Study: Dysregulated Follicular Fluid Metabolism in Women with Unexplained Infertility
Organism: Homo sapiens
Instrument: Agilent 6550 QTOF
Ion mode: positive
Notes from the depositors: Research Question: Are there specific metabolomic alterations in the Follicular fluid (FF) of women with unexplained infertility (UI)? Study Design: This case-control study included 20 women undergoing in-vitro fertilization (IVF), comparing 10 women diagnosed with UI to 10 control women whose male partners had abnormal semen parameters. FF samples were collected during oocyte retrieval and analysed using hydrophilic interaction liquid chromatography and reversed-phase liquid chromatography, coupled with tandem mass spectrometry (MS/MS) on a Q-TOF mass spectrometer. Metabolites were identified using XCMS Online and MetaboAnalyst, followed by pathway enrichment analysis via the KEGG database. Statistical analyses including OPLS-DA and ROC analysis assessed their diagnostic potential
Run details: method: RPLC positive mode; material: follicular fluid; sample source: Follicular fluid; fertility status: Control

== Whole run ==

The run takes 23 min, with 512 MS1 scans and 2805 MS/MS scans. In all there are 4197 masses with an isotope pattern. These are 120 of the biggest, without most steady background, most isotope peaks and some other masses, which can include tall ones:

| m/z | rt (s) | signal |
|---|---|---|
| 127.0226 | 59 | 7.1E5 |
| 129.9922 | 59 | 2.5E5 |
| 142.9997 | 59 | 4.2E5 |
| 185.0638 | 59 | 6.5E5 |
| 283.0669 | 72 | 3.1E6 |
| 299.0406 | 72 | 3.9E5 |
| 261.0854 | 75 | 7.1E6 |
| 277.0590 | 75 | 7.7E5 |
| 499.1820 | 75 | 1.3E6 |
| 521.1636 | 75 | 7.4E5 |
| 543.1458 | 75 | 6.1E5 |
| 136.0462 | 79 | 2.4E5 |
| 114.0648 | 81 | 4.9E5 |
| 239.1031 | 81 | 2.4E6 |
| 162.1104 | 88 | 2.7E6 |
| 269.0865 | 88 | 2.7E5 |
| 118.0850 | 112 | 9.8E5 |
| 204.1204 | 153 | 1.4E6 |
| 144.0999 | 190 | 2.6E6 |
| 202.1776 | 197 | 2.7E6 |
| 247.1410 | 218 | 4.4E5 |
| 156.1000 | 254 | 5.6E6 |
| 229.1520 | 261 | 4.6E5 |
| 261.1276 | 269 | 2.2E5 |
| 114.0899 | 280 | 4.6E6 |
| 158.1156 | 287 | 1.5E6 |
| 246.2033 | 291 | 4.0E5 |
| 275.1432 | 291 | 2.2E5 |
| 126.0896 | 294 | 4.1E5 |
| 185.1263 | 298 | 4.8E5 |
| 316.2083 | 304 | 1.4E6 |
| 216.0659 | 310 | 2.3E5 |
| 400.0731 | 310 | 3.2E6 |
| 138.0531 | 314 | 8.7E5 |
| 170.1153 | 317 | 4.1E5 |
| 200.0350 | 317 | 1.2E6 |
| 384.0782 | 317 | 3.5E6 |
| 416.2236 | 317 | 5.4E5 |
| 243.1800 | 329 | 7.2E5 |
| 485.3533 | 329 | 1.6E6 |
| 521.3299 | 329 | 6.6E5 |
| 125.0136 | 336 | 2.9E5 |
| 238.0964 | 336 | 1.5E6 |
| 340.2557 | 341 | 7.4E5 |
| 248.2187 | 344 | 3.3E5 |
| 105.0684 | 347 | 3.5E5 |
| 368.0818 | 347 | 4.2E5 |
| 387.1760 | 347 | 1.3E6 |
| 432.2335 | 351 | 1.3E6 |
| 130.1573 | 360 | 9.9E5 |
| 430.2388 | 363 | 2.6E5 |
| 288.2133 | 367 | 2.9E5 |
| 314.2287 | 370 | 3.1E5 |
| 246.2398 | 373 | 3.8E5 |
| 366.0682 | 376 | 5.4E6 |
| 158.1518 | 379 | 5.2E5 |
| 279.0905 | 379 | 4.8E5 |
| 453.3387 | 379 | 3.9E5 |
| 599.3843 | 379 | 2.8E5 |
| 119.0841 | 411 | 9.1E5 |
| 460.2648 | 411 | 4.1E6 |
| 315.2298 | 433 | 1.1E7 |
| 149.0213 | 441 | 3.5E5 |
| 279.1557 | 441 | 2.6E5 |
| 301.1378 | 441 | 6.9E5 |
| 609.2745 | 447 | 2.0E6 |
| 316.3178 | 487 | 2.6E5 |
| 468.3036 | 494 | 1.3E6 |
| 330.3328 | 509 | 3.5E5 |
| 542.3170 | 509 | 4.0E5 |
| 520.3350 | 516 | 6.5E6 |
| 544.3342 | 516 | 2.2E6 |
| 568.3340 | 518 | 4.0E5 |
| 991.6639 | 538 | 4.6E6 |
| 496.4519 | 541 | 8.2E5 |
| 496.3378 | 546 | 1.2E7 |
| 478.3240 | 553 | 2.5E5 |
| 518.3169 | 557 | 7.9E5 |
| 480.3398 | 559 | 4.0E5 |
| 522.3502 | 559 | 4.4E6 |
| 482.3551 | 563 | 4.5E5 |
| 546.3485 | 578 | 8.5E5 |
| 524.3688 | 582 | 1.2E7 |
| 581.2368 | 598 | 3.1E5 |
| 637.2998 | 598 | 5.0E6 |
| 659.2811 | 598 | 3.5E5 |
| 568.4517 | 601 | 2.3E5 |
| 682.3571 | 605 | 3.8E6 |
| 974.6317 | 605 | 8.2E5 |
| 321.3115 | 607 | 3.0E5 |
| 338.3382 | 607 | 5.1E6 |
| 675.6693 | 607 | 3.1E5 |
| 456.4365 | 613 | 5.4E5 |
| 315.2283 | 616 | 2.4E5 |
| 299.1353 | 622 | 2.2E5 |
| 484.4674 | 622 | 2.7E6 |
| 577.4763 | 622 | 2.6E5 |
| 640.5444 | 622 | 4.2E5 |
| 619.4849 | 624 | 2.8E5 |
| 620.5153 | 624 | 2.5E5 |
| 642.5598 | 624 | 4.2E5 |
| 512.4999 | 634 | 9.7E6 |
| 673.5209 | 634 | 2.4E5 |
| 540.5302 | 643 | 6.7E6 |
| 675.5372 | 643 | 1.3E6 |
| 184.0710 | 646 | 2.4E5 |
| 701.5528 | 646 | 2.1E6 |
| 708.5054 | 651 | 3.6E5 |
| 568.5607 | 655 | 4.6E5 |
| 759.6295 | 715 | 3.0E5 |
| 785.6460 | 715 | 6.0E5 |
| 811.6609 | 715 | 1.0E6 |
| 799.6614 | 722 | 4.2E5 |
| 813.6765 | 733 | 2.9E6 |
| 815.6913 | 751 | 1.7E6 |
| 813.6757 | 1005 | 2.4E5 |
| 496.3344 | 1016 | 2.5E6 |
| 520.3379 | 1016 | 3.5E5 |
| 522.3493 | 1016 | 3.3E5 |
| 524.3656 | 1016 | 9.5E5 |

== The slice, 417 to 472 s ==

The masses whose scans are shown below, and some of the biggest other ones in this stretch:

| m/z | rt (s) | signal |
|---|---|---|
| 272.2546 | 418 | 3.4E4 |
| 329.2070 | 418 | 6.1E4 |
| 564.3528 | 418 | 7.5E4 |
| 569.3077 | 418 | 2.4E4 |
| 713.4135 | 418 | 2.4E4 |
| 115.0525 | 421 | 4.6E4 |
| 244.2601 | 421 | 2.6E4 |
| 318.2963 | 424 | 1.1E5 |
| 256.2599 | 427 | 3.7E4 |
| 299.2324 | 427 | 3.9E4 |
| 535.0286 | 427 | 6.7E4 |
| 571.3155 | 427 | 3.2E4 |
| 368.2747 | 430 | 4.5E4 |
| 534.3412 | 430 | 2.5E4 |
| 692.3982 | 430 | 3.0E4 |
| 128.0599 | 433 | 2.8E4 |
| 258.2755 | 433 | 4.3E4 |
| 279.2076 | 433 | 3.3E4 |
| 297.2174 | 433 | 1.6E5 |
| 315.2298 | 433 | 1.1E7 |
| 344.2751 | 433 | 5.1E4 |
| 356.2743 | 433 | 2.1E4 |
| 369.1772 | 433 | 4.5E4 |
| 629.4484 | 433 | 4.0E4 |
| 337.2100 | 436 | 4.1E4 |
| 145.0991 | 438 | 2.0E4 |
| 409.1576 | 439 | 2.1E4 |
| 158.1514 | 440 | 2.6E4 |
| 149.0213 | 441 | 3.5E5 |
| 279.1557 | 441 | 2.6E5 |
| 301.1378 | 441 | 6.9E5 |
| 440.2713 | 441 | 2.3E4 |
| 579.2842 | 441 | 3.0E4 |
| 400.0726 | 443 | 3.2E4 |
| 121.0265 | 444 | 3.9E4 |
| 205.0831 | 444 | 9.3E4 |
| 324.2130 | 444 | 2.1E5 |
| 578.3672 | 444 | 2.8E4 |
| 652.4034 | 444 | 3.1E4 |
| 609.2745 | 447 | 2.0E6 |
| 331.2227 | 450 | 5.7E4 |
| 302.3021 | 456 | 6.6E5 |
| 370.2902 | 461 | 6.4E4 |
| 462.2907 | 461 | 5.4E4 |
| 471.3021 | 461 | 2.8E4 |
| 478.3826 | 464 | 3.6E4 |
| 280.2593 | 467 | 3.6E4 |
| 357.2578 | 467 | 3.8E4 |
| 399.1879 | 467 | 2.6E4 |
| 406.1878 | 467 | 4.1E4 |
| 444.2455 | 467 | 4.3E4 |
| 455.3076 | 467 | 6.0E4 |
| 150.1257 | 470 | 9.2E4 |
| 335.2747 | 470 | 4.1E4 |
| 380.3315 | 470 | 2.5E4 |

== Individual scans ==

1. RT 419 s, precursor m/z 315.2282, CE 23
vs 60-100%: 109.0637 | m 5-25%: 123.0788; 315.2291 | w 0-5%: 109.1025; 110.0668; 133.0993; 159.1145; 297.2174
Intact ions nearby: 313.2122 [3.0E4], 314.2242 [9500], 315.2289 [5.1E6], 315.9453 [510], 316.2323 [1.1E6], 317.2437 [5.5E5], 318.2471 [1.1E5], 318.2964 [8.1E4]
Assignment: Tentatively progesterone, CC(=O)C1CCC2C3CCC4=CC(=O)CCC4(C)C3CCC12C (C21H30O2, [M+H]+). (p = 0.59). Likely class: Steroids and steroid derivatives.
Peak assignments:
109.0637 C7H9O+
123.0788 C8H11O+ (C13H20O lost)
133.0993 C10H13+ (C11H18O2 lost)
297.2174 C21H29O+ (H2O lost)
315.2291 C21H31O2+ precursor
Structure candidates for C21H30O2 [M+H]+, most likely first:
progesterone, CC(=O)C1CCC2C3CCC4=CC(=O)CCC4(C)C3CCC12C (0.59)
C=C1CCC(O)CC1=CC=C1CCCC2(C)C(C(C)=O)CCC12 (0.08)
CC(=O)C1CCC2C1CCC1(C)C2CCC2=CC(=O)CCC21C (0.07)
CC(C)C12CCC3C(CCC4=CC(=O)CCC43C)C1CCC2=O (0.04)
none of these (0.22)

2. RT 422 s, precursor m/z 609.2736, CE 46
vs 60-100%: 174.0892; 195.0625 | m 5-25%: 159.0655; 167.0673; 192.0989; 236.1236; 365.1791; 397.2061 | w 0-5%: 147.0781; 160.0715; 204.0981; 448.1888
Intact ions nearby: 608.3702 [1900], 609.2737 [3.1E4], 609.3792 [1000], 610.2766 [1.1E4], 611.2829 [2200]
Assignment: [M+H]+ of C33H40N2O9: Reserpine, COC(=O)C1C2CC3c4[nH]c5cc(OC)ccc5c4CCN3CC2CC(OC(=O)c2cc(OC)c(OC)c(OC)c2)C1OC, or an isomer much like it. (p = 0.97). Likely class: Corynanthean-type alkaloids.
Peak assignments:
174.0892 C11H12NO+
195.0625 C10H11O4+
365.1791 C16H29O9+
448.1888 C30H26NO3+
Structure candidates for C33H40N2O9 [M+H]+, most likely first:
Reserpine, COC(=O)C1C2CC3c4[nH]c5cc(OC)ccc5c4CCN3CC2CC(OC(=O)c2cc(OC)c(OC)c(OC)c2)C1OC (0.45)
Methoserpidine, COC(=O)C1C2CC3c4[nH]c5ccc(OC)cc5c4CCN3CC2CC(OC(=O)c2cc(OC)c(OC)c(OC)c2)C1OC (0.09)
none of these (0.46)

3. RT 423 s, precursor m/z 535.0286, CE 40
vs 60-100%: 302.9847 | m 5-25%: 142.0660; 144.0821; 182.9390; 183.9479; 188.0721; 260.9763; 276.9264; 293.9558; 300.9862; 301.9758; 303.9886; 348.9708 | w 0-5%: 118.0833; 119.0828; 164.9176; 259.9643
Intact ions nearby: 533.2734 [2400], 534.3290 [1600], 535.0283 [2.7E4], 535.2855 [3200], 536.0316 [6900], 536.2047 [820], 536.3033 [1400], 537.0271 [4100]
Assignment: Likely inorganic or metal-containing ion. (p = 0.80)

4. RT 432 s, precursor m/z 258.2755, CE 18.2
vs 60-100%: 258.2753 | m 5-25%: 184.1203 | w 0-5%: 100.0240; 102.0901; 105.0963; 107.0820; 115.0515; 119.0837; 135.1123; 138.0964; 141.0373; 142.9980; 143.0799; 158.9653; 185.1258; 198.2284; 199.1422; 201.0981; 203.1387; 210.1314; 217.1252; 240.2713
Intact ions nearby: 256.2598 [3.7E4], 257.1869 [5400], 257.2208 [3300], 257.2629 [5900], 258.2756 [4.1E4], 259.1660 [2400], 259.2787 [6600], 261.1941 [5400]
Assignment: No formula scored well. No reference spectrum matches.

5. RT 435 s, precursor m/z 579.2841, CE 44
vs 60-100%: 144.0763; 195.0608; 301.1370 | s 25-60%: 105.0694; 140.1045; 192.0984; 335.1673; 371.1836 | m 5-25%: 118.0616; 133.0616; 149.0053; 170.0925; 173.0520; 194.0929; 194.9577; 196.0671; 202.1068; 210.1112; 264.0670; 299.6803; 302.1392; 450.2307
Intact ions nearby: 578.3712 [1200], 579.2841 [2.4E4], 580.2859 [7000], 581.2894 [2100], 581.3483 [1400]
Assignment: Fragments with one fitting formula: 105.0694 C8H9+. No formula scored well. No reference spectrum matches.

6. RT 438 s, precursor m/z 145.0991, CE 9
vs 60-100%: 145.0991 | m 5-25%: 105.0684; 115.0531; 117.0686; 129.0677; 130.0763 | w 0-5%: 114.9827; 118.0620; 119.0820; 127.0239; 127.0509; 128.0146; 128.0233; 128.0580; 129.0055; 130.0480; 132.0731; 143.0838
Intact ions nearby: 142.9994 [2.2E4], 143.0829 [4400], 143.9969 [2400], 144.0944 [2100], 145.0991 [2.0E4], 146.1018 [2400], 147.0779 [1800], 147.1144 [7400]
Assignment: Precursor loses C2H4 to 117.0686. Fragments with one fitting formula: 143.0838 C11H11+, 117.0686 C9H9+, 115.0531 C9H7+, 105.0684 C8H9+. No formula scored well. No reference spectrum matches.

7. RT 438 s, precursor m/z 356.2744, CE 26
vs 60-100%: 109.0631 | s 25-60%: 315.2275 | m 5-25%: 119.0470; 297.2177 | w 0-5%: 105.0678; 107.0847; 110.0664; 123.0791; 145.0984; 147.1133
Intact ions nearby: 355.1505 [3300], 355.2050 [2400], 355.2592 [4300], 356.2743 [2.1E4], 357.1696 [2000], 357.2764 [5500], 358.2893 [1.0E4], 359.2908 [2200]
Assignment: Ion formula C18H39NNaO4+; adduct and structure open. Another ion of the same compound would help confirm this. (p = 0.96).
Peak assignments:
107.0847 C8H11+
109.0631 C7H9O+
123.0791 C8H11O+

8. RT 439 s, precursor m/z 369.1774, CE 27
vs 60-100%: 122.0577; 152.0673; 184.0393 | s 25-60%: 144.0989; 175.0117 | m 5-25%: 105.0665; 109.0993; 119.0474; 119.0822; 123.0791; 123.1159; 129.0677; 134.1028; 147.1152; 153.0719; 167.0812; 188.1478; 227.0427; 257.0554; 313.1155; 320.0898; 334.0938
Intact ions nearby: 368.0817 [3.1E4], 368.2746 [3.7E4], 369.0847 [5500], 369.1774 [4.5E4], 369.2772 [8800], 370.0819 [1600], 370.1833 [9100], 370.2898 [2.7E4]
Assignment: Precursor loses C4H8 to 313.1155. Fragments with one fitting formula: 147.1152 C11H15+, 123.1159 C9H15+, 109.0993 C8H13+. No formula scored well. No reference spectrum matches.

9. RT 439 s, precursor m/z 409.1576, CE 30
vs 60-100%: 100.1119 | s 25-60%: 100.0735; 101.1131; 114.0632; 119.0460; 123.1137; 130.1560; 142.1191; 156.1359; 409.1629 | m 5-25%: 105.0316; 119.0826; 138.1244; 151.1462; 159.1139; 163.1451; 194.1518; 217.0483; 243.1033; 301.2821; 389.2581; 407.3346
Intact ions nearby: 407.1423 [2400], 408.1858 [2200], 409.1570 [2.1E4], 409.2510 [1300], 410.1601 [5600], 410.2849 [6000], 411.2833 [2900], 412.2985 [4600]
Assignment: Best ion formula, uncertain: C22H26NaO6+. Another ion of the same compound would help confirm this. Much of the strong signal is not assigned to this ion.

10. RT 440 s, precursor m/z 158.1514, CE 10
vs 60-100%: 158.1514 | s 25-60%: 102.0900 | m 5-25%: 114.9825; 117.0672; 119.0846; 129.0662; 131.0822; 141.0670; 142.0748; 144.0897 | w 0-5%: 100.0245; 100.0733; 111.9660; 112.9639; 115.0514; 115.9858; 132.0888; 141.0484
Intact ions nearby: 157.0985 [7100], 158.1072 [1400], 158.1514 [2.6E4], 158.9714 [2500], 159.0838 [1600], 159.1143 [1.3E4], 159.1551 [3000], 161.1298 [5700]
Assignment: Precursor loses C4H8 to 102.0900. No formula scored well. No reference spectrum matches.

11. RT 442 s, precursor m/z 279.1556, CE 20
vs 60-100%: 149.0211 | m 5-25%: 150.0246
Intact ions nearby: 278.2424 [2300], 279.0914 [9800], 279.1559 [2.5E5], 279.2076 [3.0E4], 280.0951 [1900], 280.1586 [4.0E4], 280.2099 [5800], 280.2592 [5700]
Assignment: Ion formula C16H23O4+; adduct and structure open. This scan alone may not settle the call. Much of the strong signal is not assigned to this ion.

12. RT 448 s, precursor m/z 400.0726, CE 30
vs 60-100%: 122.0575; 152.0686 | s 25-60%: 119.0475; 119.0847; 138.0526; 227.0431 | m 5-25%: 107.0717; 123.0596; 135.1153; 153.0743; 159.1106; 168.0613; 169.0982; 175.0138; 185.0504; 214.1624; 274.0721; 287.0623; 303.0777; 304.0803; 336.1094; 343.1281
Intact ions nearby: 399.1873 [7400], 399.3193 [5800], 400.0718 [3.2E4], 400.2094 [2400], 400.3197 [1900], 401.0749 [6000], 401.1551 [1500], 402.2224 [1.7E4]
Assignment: C16H16F2N3O5S+; most likely C16H15F2N3O5S as [M+H]+. No structure assigned. (p = 0.89).
Peak assignments:
107.0717 C7H9N+•
119.0475 C8H7O+
135.1153 C10H15+
152.0686 C8H10NO2+
168.0613 C9H8F2N+
304.0803 C13H16F2NO3S+ (C3N2O2 lost)
Structure candidates for C16H15F2N3O5S [M+H]+, most likely first:
COc1ccnc(CS(=O)(=O)c2nc3ccc(OC(F)F)cc3[nH]2)c1OC (0.47)
COc1cc[n+]([O-])c(CS(=O)c2nc3ccc(OC(F)F)cc3[nH]2)c1OC (0.05)
none of these (0.48)

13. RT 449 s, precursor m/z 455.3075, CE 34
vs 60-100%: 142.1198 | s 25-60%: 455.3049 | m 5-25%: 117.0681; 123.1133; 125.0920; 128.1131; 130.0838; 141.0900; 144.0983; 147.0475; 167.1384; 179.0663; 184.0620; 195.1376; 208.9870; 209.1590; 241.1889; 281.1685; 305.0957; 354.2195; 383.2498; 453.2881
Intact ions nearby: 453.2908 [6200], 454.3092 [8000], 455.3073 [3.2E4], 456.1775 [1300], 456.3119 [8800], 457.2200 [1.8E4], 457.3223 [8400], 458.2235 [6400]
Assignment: Fragments with one fitting formula: 141.0900 C8H13O2+, 117.0681 C9H9+. No formula scored well. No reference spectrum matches.

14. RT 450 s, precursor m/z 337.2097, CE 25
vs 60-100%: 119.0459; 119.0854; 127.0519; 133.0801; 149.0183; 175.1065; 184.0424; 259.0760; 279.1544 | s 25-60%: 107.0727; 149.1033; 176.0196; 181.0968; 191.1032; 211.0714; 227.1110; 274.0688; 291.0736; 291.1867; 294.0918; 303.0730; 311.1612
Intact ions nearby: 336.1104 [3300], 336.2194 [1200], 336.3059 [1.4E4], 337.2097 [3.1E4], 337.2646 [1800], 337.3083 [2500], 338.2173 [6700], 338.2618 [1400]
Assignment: This mass peaks at the same time as that of scan 1, and together they fit one molecule, C21H30O2, as [M+H]+ there and [M+Na]+ here. The ion is then C21H30NaO2+.

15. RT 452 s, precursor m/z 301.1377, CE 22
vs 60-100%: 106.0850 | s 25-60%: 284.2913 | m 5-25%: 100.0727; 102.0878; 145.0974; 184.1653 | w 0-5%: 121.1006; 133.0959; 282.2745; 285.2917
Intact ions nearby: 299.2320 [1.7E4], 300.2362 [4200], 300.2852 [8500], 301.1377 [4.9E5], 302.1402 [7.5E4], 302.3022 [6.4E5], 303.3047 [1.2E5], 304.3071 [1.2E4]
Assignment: Elutes with scan 11, and the two masses fit one molecule, C16H22O4, as [M+H]+ there and [M+Na]+ here. That would make the ion C16H22NaO4+.

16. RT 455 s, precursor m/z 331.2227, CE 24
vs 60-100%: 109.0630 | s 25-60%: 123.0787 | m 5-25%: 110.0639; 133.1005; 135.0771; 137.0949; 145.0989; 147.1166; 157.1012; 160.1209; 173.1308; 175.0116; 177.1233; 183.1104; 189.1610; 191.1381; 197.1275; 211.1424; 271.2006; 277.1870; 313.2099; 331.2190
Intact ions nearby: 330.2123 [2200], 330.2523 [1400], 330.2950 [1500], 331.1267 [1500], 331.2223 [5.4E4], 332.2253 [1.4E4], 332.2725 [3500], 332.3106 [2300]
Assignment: Likely hydroxyprogesterone, CC(=O)C1(O)CCC2C3CCC4=CC(=O)CCC4(C)C3CCC21C or a close isomer (C21H30O3, [M+H]+). (p = 0.76). Likely class: Steroids and steroid derivatives. This scan alone may not settle the call.
Peak assignments:
109.0630 C7H9O+
123.0787 C8H11O+
133.1005 C10H13+ (C11H18O3 lost)
137.0949 C9H13O+ (C12H18O2 lost)
173.1308 C13H17+ (C8H14O3 lost)
Structure candidates for C21H30O3 [M+H]+, most likely first:
hydroxyprogesterone, CC(=O)C1(O)CCC2C3CCC4=CC(=O)CCC4(C)C3CCC21C (0.41)
21-hydroxyprogesterone64-85-7, CC12CCC(=O)C=C1CCC1C2CCC2(C)C(C(=O)CO)CCC12 (0.11)
16alpha-hydroxyprogesterone, CC(=O)C1C(O)CC2C3CCC4=CC(=O)CCC4(C)C3CCC21C (0.09)
CCC12CCC3C4CCC(=O)C=C4CCC3C1CCC2C(=O)CO (0.06)
CC(=O)C1(O)CC(C)C2C3CCC4=CC(=O)CCC4C3CCC21C (0.04)
none of these (0.29)

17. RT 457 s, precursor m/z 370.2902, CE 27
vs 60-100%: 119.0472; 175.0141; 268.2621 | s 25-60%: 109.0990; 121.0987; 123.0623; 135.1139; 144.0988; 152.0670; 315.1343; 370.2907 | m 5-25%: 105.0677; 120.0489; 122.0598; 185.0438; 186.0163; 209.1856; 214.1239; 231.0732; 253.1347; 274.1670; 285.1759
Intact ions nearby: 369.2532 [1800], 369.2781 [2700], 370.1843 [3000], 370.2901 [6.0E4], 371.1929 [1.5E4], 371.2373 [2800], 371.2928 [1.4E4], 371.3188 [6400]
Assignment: Best ion formula, uncertain: C21H40NO4+. This scan alone may not settle the call. Much of the strong signal is not assigned to this ion.

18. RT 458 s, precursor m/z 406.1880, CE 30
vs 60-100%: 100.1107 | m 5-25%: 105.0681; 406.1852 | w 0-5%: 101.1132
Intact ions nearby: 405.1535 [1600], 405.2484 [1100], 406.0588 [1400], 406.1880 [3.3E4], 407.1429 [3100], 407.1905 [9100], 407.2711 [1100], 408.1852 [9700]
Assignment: Tentatively Enclomiphene, CCN(CC)CCOc1ccc(C(=C(Cl)c2ccccc2)c2ccccc2)cc1 (C26H28ClNO, [M+H]+). (p = 0.58).
Peak assignments:
100.1107 C6H14N+
105.0681 C8H9+
406.1852 C26H29ClNO+ precursor
Structure candidates for C26H28ClNO [M+H]+, most likely first:
Enclomiphene, CCN(CC)CCOc1ccc(C(=C(Cl)c2ccccc2)c2ccccc2)cc1 (0.58)
none of these (0.42)

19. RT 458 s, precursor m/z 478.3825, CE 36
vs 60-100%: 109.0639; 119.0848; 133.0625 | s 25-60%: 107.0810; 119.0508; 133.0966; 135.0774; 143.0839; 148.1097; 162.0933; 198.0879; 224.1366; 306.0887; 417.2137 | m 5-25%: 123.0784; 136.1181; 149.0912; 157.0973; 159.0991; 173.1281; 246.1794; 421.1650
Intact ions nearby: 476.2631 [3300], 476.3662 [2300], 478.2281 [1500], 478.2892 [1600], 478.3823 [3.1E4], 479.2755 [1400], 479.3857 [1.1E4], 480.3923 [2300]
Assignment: Best ion formula, uncertain: C29H52NO4+. This scan alone may not settle the call. Much of the strong signal is not assigned to this ion.

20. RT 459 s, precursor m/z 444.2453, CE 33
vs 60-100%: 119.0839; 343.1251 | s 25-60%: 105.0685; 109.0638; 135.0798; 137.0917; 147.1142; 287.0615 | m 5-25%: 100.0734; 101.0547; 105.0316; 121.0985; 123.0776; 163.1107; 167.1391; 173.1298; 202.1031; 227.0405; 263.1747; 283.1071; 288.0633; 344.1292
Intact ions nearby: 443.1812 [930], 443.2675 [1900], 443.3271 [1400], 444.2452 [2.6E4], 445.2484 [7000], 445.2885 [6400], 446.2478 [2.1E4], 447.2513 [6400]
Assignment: Fragments with one fitting formula: 163.1107 C11H15O+, 135.0798 C9H11O+, 119.0839 C9H11+, 105.0685 C8H9+. No formula scored well. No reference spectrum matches.

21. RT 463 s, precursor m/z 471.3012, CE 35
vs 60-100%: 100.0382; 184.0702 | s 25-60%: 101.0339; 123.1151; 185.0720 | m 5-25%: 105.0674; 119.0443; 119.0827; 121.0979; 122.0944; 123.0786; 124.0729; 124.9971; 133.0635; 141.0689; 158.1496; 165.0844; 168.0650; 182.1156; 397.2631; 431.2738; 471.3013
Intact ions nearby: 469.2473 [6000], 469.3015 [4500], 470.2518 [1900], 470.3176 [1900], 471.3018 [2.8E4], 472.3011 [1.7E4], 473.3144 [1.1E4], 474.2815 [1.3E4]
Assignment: Fragments with one fitting formula: 168.0650 C8H10NO3+, 141.0689 C11H9+, 123.1151 C9H15+, 100.0382 C4H6NO2+. No formula scored well. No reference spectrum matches.

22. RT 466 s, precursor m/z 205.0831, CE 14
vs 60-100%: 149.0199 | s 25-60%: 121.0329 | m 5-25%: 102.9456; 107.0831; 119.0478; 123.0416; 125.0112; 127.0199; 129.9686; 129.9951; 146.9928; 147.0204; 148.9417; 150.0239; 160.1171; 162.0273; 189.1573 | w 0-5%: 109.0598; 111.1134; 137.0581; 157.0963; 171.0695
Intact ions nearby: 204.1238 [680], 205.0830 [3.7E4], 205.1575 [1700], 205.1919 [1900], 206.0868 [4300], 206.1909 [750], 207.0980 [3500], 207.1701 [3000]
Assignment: Ion formula C12H13O3+; adduct and structure open. This scan alone may not settle the call. Much of the strong signal is not assigned to this ion.

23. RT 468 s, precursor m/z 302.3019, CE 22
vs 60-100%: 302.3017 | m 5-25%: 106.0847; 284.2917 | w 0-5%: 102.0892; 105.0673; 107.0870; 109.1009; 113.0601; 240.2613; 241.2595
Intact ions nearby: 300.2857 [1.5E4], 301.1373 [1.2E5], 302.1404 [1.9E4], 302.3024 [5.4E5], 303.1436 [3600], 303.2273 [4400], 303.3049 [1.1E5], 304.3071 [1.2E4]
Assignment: Ion formula C18H40NO2+; adduct and structure open. (p = 1.00).
Peak assignments:
109.1009 C8H13+
284.2917 C18H38NO+ (H2O lost)
302.3017 C18H40NO2+ precursor

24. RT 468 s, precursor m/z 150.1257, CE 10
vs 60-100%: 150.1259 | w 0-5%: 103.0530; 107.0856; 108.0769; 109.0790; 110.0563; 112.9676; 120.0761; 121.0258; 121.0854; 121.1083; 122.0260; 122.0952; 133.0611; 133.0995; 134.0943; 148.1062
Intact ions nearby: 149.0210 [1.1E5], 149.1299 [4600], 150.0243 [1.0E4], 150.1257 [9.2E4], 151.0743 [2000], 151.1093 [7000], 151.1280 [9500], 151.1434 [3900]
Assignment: Best ion formula, uncertain: C10H16N+. This spectrum alone may not be enough to confirm it.

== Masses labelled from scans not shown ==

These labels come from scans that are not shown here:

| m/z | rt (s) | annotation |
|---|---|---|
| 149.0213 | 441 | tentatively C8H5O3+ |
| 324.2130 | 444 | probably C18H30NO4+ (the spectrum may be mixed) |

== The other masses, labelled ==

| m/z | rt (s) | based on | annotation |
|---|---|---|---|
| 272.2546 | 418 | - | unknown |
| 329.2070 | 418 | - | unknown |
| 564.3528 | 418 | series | likely a PEG-type polymer or detergent, one of a series with steps of C2H4O |
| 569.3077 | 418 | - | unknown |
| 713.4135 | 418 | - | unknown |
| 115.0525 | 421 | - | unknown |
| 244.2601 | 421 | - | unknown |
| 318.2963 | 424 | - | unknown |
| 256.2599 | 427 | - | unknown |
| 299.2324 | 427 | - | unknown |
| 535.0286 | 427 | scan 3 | probably an inorganic or metal-containing ion |
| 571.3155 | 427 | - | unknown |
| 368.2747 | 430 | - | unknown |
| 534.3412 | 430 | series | likely a PEG-type polymer or detergent, one of a series with steps of C2H4O |
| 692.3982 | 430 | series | likely a PEG-type polymer or detergent, one of a series with steps of C2H4O |
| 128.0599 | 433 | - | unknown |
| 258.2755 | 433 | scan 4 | unknown |
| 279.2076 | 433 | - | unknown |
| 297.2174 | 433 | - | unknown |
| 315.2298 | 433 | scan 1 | tentatively progesterone, C21H30O2 [M+H]+ |
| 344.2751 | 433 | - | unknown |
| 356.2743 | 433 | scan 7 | probably C18H39NNaO4+ |
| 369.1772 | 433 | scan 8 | unknown |
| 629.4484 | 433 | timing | probably [2M+H]+ of the molecule that gives 315.2298 (tentatively progesterone) |
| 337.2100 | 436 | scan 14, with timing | probably [M+Na]+ of the molecule that gives 315.2298 (tentatively progesterone) |
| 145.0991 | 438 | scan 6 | unknown |
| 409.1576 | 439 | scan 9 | tentatively C22H26NaO6+ (the spectrum may be mixed) |
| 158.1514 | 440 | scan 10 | unknown |
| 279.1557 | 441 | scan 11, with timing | probably [M+H]+ of the molecule that gives 301.1378 (tentatively C16H22O4) |
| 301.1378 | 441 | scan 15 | tentatively C16H22NaO4+ (the spectrum may be mixed), which with 279.1557 and 579.2842 fits [M+Na]+ of C16H22O4 |
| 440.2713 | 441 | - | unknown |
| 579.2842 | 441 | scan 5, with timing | probably [2M+Na]+ of the molecule that gives 301.1378 (tentatively C16H22O4) |
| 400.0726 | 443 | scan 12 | probably C16H15F2N3O5S [M+H]+ |
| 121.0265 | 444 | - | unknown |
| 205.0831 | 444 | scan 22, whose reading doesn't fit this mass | unknown |
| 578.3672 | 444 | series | likely a PEG-type polymer or detergent, one of a series with steps of C2H4O |
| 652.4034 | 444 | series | likely a PEG-type polymer or detergent, one of a series with steps of C2H4O |
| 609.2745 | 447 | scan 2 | Reserpine or an isomer, C33H40N2O9 [M+H]+, often an added standard |
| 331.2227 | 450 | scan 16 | likely hydroxyprogesterone or an isomer, C21H30O3 [M+H]+ |
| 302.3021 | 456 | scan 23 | C18H40NO2+ |
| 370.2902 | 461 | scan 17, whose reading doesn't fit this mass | unknown |
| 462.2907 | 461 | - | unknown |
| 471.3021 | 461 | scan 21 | unknown |
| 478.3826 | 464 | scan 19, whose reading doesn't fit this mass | unknown |
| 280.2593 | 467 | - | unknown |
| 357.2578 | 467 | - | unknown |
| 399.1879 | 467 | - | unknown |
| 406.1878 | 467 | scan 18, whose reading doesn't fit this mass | unknown |
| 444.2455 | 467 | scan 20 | unknown |
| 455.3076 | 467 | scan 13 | unknown |
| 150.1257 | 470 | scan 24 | tentatively C10H16N+ |
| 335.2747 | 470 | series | likely a PEG-type polymer or detergent, one of a series with steps of C2H4O |
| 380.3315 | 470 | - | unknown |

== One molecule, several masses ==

- At 433 s, 3 masses probably come from one molecule, tentatively progesterone (C21H30O2): 315.2298 [M+H]+, 337.2100 [M+Na]+ and 629.4484 [2M+H]+.
- At 441 s, 3 masses probably come from one molecule, C16H22O4: 301.1378 [M+Na]+, 279.1557 [M+H]+ and 579.2842 [2M+Na]+.